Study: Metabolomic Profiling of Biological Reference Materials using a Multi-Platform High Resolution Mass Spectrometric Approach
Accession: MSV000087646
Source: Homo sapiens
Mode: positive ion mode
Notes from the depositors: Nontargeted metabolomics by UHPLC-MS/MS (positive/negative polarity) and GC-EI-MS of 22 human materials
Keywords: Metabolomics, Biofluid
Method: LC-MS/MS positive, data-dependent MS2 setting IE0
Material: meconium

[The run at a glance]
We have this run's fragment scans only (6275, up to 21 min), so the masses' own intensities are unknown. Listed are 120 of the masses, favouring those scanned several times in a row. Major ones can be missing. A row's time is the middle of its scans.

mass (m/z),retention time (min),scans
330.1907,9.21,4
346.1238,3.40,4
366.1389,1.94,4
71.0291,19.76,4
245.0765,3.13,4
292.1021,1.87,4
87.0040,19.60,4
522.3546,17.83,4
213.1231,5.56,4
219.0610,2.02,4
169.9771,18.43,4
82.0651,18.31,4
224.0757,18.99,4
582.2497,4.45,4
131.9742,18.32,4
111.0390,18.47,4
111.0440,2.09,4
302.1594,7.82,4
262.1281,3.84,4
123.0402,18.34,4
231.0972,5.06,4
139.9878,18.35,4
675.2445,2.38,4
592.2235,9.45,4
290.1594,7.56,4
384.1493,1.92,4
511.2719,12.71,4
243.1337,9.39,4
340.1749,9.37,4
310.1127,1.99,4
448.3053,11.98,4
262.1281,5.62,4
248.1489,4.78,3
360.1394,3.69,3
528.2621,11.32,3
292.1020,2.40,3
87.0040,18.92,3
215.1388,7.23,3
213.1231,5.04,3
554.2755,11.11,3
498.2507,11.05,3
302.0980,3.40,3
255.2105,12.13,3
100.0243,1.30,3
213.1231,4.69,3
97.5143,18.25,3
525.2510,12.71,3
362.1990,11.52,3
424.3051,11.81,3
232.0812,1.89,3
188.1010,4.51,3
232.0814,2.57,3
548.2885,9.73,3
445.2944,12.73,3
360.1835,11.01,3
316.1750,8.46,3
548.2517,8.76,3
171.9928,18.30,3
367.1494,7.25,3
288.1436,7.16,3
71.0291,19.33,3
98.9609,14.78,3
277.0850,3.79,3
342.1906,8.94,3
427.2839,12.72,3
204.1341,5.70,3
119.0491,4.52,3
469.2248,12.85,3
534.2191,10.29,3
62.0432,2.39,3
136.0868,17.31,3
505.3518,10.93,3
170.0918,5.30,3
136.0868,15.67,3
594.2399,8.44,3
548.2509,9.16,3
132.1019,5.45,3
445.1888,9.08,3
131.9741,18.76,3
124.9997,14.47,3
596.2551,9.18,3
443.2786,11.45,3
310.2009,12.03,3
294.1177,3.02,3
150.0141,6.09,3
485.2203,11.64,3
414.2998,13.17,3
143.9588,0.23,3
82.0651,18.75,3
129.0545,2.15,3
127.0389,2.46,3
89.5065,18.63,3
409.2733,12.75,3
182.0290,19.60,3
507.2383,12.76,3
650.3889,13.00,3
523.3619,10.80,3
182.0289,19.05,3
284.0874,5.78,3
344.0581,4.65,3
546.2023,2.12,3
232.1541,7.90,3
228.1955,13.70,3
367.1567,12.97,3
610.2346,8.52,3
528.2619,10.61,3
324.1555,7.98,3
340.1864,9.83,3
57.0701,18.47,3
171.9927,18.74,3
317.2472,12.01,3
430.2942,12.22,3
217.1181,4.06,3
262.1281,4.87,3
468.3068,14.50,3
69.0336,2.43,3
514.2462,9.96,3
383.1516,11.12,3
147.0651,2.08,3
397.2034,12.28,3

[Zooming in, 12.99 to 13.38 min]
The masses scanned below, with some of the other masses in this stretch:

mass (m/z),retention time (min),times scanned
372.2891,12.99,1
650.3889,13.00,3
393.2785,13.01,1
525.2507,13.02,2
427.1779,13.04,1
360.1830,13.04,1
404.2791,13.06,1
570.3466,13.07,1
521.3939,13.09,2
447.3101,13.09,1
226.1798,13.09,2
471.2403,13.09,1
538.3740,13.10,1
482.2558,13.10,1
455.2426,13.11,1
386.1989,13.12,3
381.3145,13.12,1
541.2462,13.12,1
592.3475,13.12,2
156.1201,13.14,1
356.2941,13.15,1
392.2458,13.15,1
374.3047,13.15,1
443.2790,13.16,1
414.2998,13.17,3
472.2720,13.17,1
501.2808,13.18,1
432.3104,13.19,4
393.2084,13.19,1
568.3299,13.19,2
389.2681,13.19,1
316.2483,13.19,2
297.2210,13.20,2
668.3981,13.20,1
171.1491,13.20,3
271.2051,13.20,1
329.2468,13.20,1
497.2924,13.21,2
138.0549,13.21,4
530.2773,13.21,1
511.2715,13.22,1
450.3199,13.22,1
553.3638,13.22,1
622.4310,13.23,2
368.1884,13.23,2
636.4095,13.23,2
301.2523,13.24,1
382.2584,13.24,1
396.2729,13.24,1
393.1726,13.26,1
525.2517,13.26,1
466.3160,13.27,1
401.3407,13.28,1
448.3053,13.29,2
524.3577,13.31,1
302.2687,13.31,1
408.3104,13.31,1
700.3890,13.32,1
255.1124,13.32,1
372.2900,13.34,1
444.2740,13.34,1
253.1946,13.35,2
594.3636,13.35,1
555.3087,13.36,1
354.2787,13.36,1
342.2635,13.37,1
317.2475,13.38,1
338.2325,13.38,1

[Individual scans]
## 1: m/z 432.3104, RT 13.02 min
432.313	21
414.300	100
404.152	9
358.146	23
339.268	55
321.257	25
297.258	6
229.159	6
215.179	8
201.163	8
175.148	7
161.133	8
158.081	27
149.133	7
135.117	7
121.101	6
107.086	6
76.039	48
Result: Ion formula C26H42NO4+; adduct and structure open. Confidence 1.00. Class: Steroids and steroid derivatives.
Peak assignments: m/z 76.039 C2H6NO2+ | m/z 107.086 C8H11+ | m/z 121.101 C9H13+ | m/z 135.117 C10H15+ | m/z 149.133 C11H17+ | m/z 158.081 C7H12NO3+ | m/z 161.133 C12H17+ | m/z 175.148 C13H19+ | m/z 201.163 C15H21+ | m/z 215.179 C16H23+ | m/z 229.159 C16H21O+ | m/z 297.258 C22H33+ | m/z 321.257 C24H33+ | m/z 339.268 C24H35O+ (C2H7NO3 lost) | m/z 414.300 C26H40NO3+ (H2O lost) | m/z 432.313 C26H42NO4+ precursor

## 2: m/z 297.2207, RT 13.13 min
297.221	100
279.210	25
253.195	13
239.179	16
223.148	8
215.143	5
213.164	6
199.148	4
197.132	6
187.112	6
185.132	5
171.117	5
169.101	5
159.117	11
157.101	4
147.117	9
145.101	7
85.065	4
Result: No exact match. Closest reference: pregnenolone, CC(=O)C1CCC2C3CC=C4CC(O)CCC4(C)C3CCC12C ([M+H-H2O]+ 299.2369), shifted by -2.0157 (-H2). Ion formula C21H29O+. The formula is firmer than the structure.
Peak assignments: m/z 85.065 C5H9O+ | m/z 145.101 C11H13+ | m/z 147.117 C11H15+ | m/z 157.101 C12H13+ | m/z 159.117 C12H15+ | m/z 169.101 C13H13+ | m/z 171.117 C13H15+ | m/z 185.132 C14H17+ | m/z 187.112 C13H15O+ | m/z 197.132 C15H17+ | m/z 199.148 C15H19+ (C6H10O lost) | m/z 213.164 C16H21+ (C5H8O lost) | m/z 215.143 C15H19O+ (C6H10 lost) | m/z 223.148 C17H19+ (C4H10O lost) | m/z 239.179 C18H23+ (C3H6O lost) | m/z 253.195 C19H25+ (C2H4O lost) | m/z 279.210 C21H27+ (H2O lost) | m/z 297.221 C21H29O+ precursor

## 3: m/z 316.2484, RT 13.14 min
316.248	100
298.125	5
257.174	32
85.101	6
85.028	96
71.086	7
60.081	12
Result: Ion formula C17H34NO4+; adduct and structure open. Confidence 0.99. Class: Fatty Acyls.
Peak assignments: m/z 60.081 C3H10N+ | m/z 71.086 C5H11+ | m/z 85.028 C4H5O2+ | m/z 85.101 C6H13+ | m/z 257.174 C14H25O4+ (C3H9N lost) | m/z 316.248 C17H34NO4+ precursor

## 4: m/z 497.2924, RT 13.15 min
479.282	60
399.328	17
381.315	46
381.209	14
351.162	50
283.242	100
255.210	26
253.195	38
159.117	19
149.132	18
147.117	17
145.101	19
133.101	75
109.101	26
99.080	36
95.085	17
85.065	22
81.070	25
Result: Ion formula C27H45O6S+; adduct and structure open. Confidence 0.94. Class: Steroids and steroid derivatives.
Peak assignments: m/z 81.070 C6H9+ | m/z 85.065 C5H9O+ | m/z 95.085 C7H11+ | m/z 99.080 C6H11O+ | m/z 109.101 C8H13+ | m/z 133.101 C10H13+ | m/z 145.101 C11H13+ | m/z 147.117 C11H15+ | m/z 149.132 C11H17+ | m/z 159.117 C12H15+ | m/z 253.195 C19H25+ | m/z 255.210 C19H27+ | m/z 283.242 C21H31+ | m/z 351.162 C19H27O4S+ | m/z 381.209 C21H33O4S+ | m/z 479.282 C27H43O5S+ (H2O lost)

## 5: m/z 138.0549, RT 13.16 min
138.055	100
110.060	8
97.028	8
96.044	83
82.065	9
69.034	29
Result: Ion formula C7H8NO2+; adduct and structure open. May be an in-source fragment. Confidence 1.00.
Peak assignments: m/z 69.034 C4H5O+ (C3H3NO lost) | m/z 82.065 C5H8N+ (C2O2 lost) | m/z 96.044 C5H6NO+ (C2H2O lost) | m/z 97.028 C5H5O2+ (C2H3N lost) | m/z 110.060 C6H8NO+ (CO lost) | m/z 138.055 C7H8NO2+ precursor

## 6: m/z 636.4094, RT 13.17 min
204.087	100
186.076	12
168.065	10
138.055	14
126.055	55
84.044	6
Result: Best ion formula, uncertain: C35H58NO9+. This ion alone may not settle the call. Confidence 0.67.
Peak assignments: m/z 84.044 C4H6NO+ | m/z 126.055 C6H8NO2+ | m/z 138.055 C7H8NO2+ | m/z 168.065 C8H10NO3+ | m/z 186.076 C8H12NO4+ | m/z 204.087 C8H14NO5+

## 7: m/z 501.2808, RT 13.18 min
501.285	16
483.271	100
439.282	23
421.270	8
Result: Best ion formula, uncertain: C27H42NaO7+. Confidence 0.56.
Peak assignments: m/z 421.270 C26H38NaO3+ (CH4O4 lost) | m/z 439.282 C26H40NaO4+ (CH2O3 lost) | m/z 483.271 C27H40NaO6+ (H2O lost) | m/z 501.285 C27H42NaO7+ precursor

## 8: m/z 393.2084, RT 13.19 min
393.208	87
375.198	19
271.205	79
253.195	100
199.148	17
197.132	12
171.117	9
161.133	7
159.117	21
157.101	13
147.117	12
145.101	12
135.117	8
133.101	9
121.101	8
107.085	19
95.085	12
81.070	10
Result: Best ion formula, uncertain: C22H33O4S+. Confidence 0.53.
Peak assignments: m/z 81.070 C6H9+ | m/z 95.085 C7H11+ | m/z 107.085 C8H11+ | m/z 121.101 C9H13+ | m/z 133.101 C10H13+ | m/z 135.117 C10H15+ | m/z 145.101 C11H13+ | m/z 147.117 C11H15+ | m/z 157.101 C12H13+ | m/z 159.117 C12H15+ | m/z 161.133 C12H17+ | m/z 171.117 C13H15+ | m/z 197.132 C15H17+ | m/z 199.148 C15H19+ | m/z 253.195 C19H25+ | m/z 271.205 C19H27O+ | m/z 375.198 C22H31O3S+ (H2O lost) | m/z 393.208 C22H33O4S+ precursor

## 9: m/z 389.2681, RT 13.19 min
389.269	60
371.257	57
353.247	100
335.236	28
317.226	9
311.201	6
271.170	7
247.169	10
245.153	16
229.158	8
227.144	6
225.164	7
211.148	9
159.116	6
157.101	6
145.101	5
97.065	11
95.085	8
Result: Ion formula C24H37O4+; adduct and structure open. Confidence 1.00. Class: Steroids and steroid derivatives.
Peak assignments: m/z 95.085 C7H11+ | m/z 97.065 C6H9O+ | m/z 145.101 C11H13+ | m/z 157.101 C12H13+ | m/z 159.116 C12H15+ | m/z 211.148 C16H19+ | m/z 225.164 C17H21+ | m/z 227.144 C16H19O+ | m/z 229.158 C16H21O+ | m/z 245.153 C16H21O2+ | m/z 247.169 C16H23O2+ | m/z 271.170 C18H23O2+ | m/z 311.201 C21H27O2+ | m/z 317.226 C24H29+ | m/z 335.236 C24H31O+ (3 H2O lost) | m/z 353.247 C24H33O2+ (2 H2O lost) | m/z 371.257 C24H35O3+ (H2O lost) | m/z 389.269 C24H37O4+ precursor

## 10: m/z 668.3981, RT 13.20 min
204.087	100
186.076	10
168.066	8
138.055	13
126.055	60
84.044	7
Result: Best ion formula, uncertain: C35H58NO11+. Confidence 0.64.
Peak assignments: m/z 84.044 C4H6NO+ | m/z 126.055 C6H8NO2+ | m/z 138.055 C7H8NO2+ | m/z 168.066 C8H10NO3+ | m/z 186.076 C8H12NO4+ | m/z 204.087 C8H14NO5+

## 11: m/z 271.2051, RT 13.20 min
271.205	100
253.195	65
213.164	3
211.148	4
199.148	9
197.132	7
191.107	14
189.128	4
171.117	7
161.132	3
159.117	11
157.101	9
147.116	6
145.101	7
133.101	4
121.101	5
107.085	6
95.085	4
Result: Ion formula C19H27O+; adduct and structure open. Confidence 1.00. Class: Steroids and steroid derivatives.
Peak assignments: m/z 95.085 C7H11+ | m/z 107.085 C8H11+ | m/z 121.101 C9H13+ | m/z 133.101 C10H13+ | m/z 145.101 C11H13+ | m/z 147.116 C11H15+ | m/z 157.101 C12H13+ | m/z 159.117 C12H15+ | m/z 161.132 C12H17+ | m/z 171.117 C13H15+ | m/z 189.128 C13H17O+ (C6H10 lost) | m/z 197.132 C15H17+ (C4H10O lost) | m/z 199.148 C15H19+ (C4H8O lost) | m/z 211.148 C16H19+ (C3H8O lost) | m/z 213.164 C16H21+ (C3H6O lost) | m/z 253.195 C19H25+ (H2O lost) | m/z 271.205 C19H27O+ precursor

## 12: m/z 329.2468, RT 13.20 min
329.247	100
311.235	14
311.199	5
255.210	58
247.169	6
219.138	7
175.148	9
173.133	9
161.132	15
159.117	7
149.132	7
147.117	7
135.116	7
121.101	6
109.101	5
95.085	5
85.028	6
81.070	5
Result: Ion formula C22H33O2+; adduct and structure open. Confidence 1.00. Class: Steroids and steroid derivatives. May be an in-source fragment.
Peak assignments: m/z 81.070 C6H9+ | m/z 85.028 C4H5O2+ | m/z 95.085 C7H11+ | m/z 109.101 C8H13+ | m/z 121.101 C9H13+ | m/z 135.116 C10H15+ | m/z 147.117 C11H15+ | m/z 149.132 C11H17+ | m/z 159.117 C12H15+ | m/z 161.132 C12H17+ | m/z 173.133 C13H17+ | m/z 175.148 C13H19+ | m/z 219.138 C14H19O2+ | m/z 247.169 C16H23O2+ (C6H10 lost) | m/z 255.210 C19H27+ (C3H6O2 lost) | m/z 329.247 C22H33O2+ precursor

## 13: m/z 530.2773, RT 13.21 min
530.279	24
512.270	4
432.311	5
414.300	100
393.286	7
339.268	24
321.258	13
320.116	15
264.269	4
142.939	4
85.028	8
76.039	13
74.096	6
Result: C26H44NO8S+; most likely C26H43NO8S as [M+H]+. No structure assigned.

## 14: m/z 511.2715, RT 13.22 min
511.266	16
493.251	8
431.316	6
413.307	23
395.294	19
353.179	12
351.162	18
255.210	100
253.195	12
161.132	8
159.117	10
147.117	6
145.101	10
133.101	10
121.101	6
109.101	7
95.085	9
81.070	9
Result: C27H43O7S+; most likely C27H42O7S as [M+H]+. No structure assigned. Confidence 0.83.
Peak assignments: m/z 81.070 C6H9+ | m/z 95.085 C7H11+ | m/z 109.101 C8H13+ | m/z 121.101 C9H13+ | m/z 133.101 C10H13+ | m/z 145.101 C11H13+ | m/z 147.117 C11H15+ | m/z 159.117 C12H15+ | m/z 161.132 C12H17+ | m/z 253.195 C19H25+ | m/z 255.210 C19H27+ | m/z 351.162 C19H27O4S+ | m/z 353.179 C19H29O4S+ | m/z 431.316 C27H43O4+ (SO3 lost)

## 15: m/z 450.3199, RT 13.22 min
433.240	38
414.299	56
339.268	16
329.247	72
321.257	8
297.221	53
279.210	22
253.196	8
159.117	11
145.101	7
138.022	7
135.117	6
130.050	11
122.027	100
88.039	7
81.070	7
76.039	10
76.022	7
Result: Best ion formula, uncertain: C26H44NO5+. Much of the strong signal is not assigned to this ion.

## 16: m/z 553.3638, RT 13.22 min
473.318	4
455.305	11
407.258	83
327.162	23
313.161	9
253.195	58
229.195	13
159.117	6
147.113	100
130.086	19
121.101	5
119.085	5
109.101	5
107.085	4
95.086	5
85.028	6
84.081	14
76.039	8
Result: Best ion formula, uncertain: C33H49N2O5+. Confidence 0.53.
Peak assignments: m/z 76.039 C2H6NO2+ | m/z 84.081 C5H10N+ | m/z 85.028 C4H5O2+ | m/z 95.086 C7H11+ | m/z 107.085 C8H11+ | m/z 109.101 C8H13+ | m/z 119.085 C9H11+ | m/z 121.101 C9H13+ | m/z 130.086 C6H12NO2+ | m/z 147.113 C6H15N2O2+ | m/z 159.117 C12H15+ | m/z 229.195 C17H25+ | m/z 253.195 C19H25+ | m/z 407.258 C27H35O3+ | m/z 455.305 C31H39N2O+

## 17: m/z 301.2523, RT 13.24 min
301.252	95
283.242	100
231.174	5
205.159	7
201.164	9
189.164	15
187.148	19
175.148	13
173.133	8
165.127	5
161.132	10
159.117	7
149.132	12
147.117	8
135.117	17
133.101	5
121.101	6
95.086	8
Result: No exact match. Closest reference: Androsterone, CC12CCC3C(CCC4CC(O)CCC43C)C1CCC2=O ([M+H-H2O]+ 273.2213), shifted by +28.0313 (+C2H4). That gives C21H33O+. The link is tentative.
Peak assignments: m/z 95.086 C7H11+ | m/z 121.101 C9H13+ | m/z 133.101 C10H13+ | m/z 135.117 C10H15+ | m/z 147.117 C11H15+ | m/z 149.132 C11H17+ | m/z 159.117 C12H15+ | m/z 161.132 C12H17+ | m/z 165.127 C11H17O+ | m/z 173.133 C13H17+ | m/z 175.148 C13H19+ | m/z 187.148 C14H19+ | m/z 189.164 C14H21+ | m/z 201.164 C15H21+ | m/z 205.159 C14H21O+ (C7H12 lost) | m/z 283.242 C21H31+ (H2O lost) | m/z 301.252 C21H33O+ precursor

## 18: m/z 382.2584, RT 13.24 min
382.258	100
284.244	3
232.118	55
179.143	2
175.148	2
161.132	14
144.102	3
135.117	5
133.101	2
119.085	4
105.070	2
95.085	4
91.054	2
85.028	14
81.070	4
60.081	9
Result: C21H36NO5+; most likely C21H35NO5 as [M+H]+. No structure assigned. Confidence 0.77. Class: Fatty Acyls.
Peak assignments: m/z 60.081 C3H10N+ | m/z 81.070 C6H9+ | m/z 85.028 C4H5O2+ | m/z 91.054 C7H7+ | m/z 95.085 C7H11+ | m/z 105.070 C8H9+ | m/z 119.085 C9H11+ | m/z 133.101 C10H13+ | m/z 135.117 C10H15+ | m/z 144.102 C7H14NO2+ | m/z 161.132 C12H17+ | m/z 175.148 C13H19+ | m/z 179.143 C12H19O+ | m/z 232.118 C10H18NO5+ | m/z 382.258 C21H36NO5+ precursor

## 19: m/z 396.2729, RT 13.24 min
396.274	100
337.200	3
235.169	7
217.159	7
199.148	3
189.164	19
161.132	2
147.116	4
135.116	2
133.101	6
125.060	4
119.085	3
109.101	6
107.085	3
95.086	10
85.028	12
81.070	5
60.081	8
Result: [M+H]+ of CAR 15:3;O, C22H37NO5 (rule-based lipid annotation).
Peak assignments: m/z 60.081 C3H10N+ | m/z 81.070 C6H9+ | m/z 85.028 C4H5O2+ | m/z 95.086 C7H11+ | m/z 107.085 C8H11+ | m/z 109.101 C8H13+ | m/z 119.085 C9H11+ | m/z 125.060 C7H9O2+ | m/z 133.101 C10H13+ | m/z 135.116 C10H15+ | m/z 147.116 C11H15+ | m/z 161.132 C12H17+ | m/z 189.164 C14H21+ | m/z 199.148 C15H19+ | m/z 217.159 C15H21O+ | m/z 235.169 C15H23O2+ | m/z 337.200 C19H29O5+ (C3H9N lost) | m/z 396.274 C22H38NO5+ precursor

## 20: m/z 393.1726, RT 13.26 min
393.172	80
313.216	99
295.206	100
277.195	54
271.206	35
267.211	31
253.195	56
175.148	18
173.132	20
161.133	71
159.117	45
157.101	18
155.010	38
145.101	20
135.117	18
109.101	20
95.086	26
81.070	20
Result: Losses from the precursor: SO3 to 313.216. Fragments with one fitting formula: 173.132 C13H17+, 161.133 C12H17+, 159.117 C12H15+, 157.101 C12H13+, 145.101 C11H13+, 135.117 C10H15+, 109.101 C8H13+, 95.086 C7H11+, 81.070 C6H9+. Ranked ion formulas (unconfirmed): C21H29O5S+, score 0.34. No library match.

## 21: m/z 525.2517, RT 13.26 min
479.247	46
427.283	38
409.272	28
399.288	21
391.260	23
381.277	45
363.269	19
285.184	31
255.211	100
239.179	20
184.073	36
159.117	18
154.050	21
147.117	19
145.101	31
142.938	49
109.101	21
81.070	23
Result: Losses from the precursor: CH2O2 to 479.247. Fragments with one fitting formula: 159.117 C12H15+, 154.050 C7H8NO3+, 147.117 C11H15+, 145.101 C11H13+, 109.101 C8H13+, 81.070 C6H9+. Formula: undetermined. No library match.

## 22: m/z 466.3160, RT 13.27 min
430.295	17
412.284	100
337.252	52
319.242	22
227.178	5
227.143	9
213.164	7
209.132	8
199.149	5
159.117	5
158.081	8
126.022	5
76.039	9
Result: Putatively glycocholic acid (C26H43NO6, [M+H]+): O=C(O)CNC(=O)CCC(C)C1CCC2C3C(O)CC4CC(O)CCC4(C)C3CC(O)C12C. Belongs to Lipids and lipid-like molecules > Steroids and steroid derivatives.
Peak assignments: m/z 76.039 C2H6NO2+ | m/z 158.081 C7H12NO3+ | m/z 159.117 C12H15+ | m/z 199.149 C15H19+ | m/z 209.132 C16H17+ | m/z 213.164 C16H21+ | m/z 227.143 C16H19O+ | m/z 319.242 C24H31+ | m/z 337.252 C24H33O+ | m/z 412.284 C26H38NO3+ (3 H2O lost) | m/z 430.295 C26H40NO4+ (2 H2O lost)

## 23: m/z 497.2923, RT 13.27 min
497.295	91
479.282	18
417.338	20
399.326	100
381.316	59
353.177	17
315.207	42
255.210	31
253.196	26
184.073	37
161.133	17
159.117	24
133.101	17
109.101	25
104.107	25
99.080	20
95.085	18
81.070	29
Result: Losses from the precursor: H2O to 479.282. Fragments with one fitting formula: 161.133 C12H17+, 159.117 C12H15+, 133.101 C10H13+, 109.101 C8H13+, 104.107 C5H14NO+, 99.080 C6H11O+, 95.085 C7H11+, 81.070 C6H9+. Formula: undetermined. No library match.

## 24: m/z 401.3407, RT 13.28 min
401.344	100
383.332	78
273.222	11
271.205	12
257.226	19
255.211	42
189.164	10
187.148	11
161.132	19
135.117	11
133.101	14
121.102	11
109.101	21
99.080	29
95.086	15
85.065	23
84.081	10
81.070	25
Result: Losses from the precursor: H2O to 383.332. Fragments with one fitting formula: 161.132 C12H17+, 135.117 C10H15+, 133.101 C10H13+, 121.102 C9H13+, 109.101 C8H13+, 99.080 C6H11O+, 95.086 C7H11+, 85.065 C5H9O+, 84.081 C5H10N+, 81.070 C6H9+. Formula: undetermined. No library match.

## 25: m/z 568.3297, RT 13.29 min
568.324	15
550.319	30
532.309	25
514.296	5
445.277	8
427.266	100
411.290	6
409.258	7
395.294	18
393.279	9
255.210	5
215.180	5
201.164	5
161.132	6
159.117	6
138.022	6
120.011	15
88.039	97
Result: Best ion formula, uncertain: C30H50NO7S+. Confidence 0.78.
Peak assignments: m/z 88.039 C3H6NO2+ | m/z 120.011 C3H6NO2S+ | m/z 138.022 C3H8NO3S+ | m/z 159.117 C12H15+ | m/z 161.132 C12H17+ | m/z 201.164 C15H21+ | m/z 215.180 C16H23+ | m/z 255.210 C19H27+ | m/z 393.279 C27H37O2+ | m/z 395.294 C27H39O2+ | m/z 411.290 C27H39O3+ | m/z 427.266 C27H39O2S+ | m/z 445.277 C27H41O3S+ | m/z 532.309 C30H46NO5S+ (2 H2O lost) | m/z 550.319 C30H48NO6S+ (H2O lost) | m/z 568.324 C30H50NO7S+ precursor

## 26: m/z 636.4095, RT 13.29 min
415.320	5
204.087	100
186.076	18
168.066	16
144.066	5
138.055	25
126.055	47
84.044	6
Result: Best ion formula, uncertain: C35H58NO9+. This ion alone may not settle the call. Confidence 0.59.
Peak assignments: m/z 84.044 C4H6NO+ | m/z 126.055 C6H8NO2+ | m/z 138.055 C7H8NO2+ | m/z 144.066 C6H10NO3+ | m/z 168.066 C8H10NO3+ | m/z 186.076 C8H12NO4+ | m/z 204.087 C8H14NO5+ | m/z 415.320 C27H43O3+

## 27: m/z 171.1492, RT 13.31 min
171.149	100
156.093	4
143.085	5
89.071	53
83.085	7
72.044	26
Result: C9H19N2O+; most likely C9H18N2O as [M+H]+. No structure assigned. Confidence 0.89.
Structure candidates for C9H18N2O [M+H]+, most likely first: 3-Cyclohexyl-1,1-dimethylurea, CN(C)C(=O)NC1CCCCC1 0.28 | not listed 0.72
Peak assignments: m/z 72.044 C3H6NO+ (C6H13N lost) | m/z 83.085 C6H11+ (C3H8N2O lost) | m/z 89.071 C3H9N2O+ (C6H10 lost) | m/z 171.149 C9H19N2O+ precursor

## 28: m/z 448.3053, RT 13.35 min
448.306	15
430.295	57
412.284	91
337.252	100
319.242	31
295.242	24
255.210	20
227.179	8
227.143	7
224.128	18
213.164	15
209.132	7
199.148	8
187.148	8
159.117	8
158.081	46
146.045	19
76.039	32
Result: Appears at about the same time as scan 22, and the two masses fit one molecule, C26H43NO6, as [M+H]+ there and [M+H-H2O]+ here. The ion is then C26H42NO5+.
Peak assignments: m/z 76.039 C2H6NO2+ | m/z 146.045 C5H8NO4+ | m/z 158.081 C7H12NO3+ | m/z 159.117 C12H15+ | m/z 187.148 C14H19+ | m/z 199.148 C15H19+ | m/z 209.132 C16H17+ | m/z 213.164 C16H21+ | m/z 224.128 C12H18NO3+ | m/z 227.143 C16H19O+ | m/z 227.179 C17H23+ | m/z 255.210 C19H27+ | m/z 295.242 C22H31+ | m/z 319.242 C24H31+ | m/z 337.252 C24H33O+ | m/z 412.284 C26H38NO3+ (2 H2O lost) | m/z 430.295 C26H40NO4+ (H2O lost) | m/z 448.306 C26H42NO5+ precursor

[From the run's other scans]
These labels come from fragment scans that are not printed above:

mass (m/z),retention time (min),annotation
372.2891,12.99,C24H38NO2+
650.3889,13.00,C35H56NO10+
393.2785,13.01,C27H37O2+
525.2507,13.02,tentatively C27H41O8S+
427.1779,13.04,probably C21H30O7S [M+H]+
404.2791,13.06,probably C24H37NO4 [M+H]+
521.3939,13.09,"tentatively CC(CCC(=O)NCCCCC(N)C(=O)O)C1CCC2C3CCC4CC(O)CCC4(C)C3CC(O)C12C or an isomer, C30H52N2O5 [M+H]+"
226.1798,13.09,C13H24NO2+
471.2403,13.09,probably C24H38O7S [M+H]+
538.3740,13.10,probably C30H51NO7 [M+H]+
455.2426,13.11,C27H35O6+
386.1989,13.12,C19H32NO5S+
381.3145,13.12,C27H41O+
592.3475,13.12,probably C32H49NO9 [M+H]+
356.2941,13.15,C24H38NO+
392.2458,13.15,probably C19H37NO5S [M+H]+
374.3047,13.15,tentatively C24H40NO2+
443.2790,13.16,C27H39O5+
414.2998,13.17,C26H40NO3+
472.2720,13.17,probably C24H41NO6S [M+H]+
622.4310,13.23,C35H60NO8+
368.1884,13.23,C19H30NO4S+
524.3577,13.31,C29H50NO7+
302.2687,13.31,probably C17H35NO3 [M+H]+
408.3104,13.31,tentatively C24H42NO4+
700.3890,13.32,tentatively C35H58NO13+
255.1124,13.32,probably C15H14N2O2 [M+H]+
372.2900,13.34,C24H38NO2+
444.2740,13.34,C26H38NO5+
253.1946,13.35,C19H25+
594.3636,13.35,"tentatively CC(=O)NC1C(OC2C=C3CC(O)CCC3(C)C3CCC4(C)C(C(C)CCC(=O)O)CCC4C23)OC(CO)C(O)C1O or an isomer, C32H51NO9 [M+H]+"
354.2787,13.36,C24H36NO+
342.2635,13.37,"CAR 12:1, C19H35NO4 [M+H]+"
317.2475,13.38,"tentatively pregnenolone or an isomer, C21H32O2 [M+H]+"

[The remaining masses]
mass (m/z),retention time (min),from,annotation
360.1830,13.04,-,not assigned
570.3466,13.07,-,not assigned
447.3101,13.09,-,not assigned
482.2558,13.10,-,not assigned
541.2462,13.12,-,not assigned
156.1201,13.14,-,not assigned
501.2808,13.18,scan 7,tentatively C27H42NaO7+
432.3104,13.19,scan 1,C26H42NO4+
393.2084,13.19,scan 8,tentatively C22H33O4S+
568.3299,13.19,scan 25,tentatively C30H50NO7S+
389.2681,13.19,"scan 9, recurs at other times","C24H37O4+ (perhaps background, or a peak's tail)"
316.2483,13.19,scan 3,C17H34NO4+
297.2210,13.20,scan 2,C21H29O+
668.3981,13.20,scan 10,tentatively C35H58NO11+
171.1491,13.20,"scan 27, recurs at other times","probably C9H18N2O [M+H]+ (perhaps background, or a peak's tail)"
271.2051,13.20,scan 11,C19H27O+
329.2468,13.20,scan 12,C22H33O2+
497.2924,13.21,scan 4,C27H45O6S+
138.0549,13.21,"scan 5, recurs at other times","C7H8NO2+ (perhaps background, or a peak's tail)"
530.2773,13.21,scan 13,probably C26H43NO8S [M+H]+
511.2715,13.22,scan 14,probably C27H42O7S [M+H]+
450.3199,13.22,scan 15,tentatively C26H44NO5+ (the spectrum may be mixed)
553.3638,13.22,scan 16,tentatively C33H49N2O5+
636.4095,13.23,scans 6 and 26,tentatively C35H58NO9+
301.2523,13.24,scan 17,C21H33O+
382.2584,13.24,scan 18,probably C21H35NO5 [M+H]+
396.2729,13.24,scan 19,"CAR 15:3;O, C22H37NO5 [M+H]+"
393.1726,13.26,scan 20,not assigned
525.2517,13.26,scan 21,not assigned
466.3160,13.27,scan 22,"putatively glycocholic acid, C26H43NO6 [M+H]+"
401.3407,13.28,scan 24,not assigned
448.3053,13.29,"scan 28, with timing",probably [M+H-H2O]+ of the molecule that gives 466.3160 (putatively glycocholic acid)
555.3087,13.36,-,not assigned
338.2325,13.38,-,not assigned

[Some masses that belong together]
- At 13.27 min, 2 masses probably come from one molecule, putatively glycocholic acid (C26H43NO6): 466.3160 [M+H]+ and 448.3053 [M+H-H2O]+.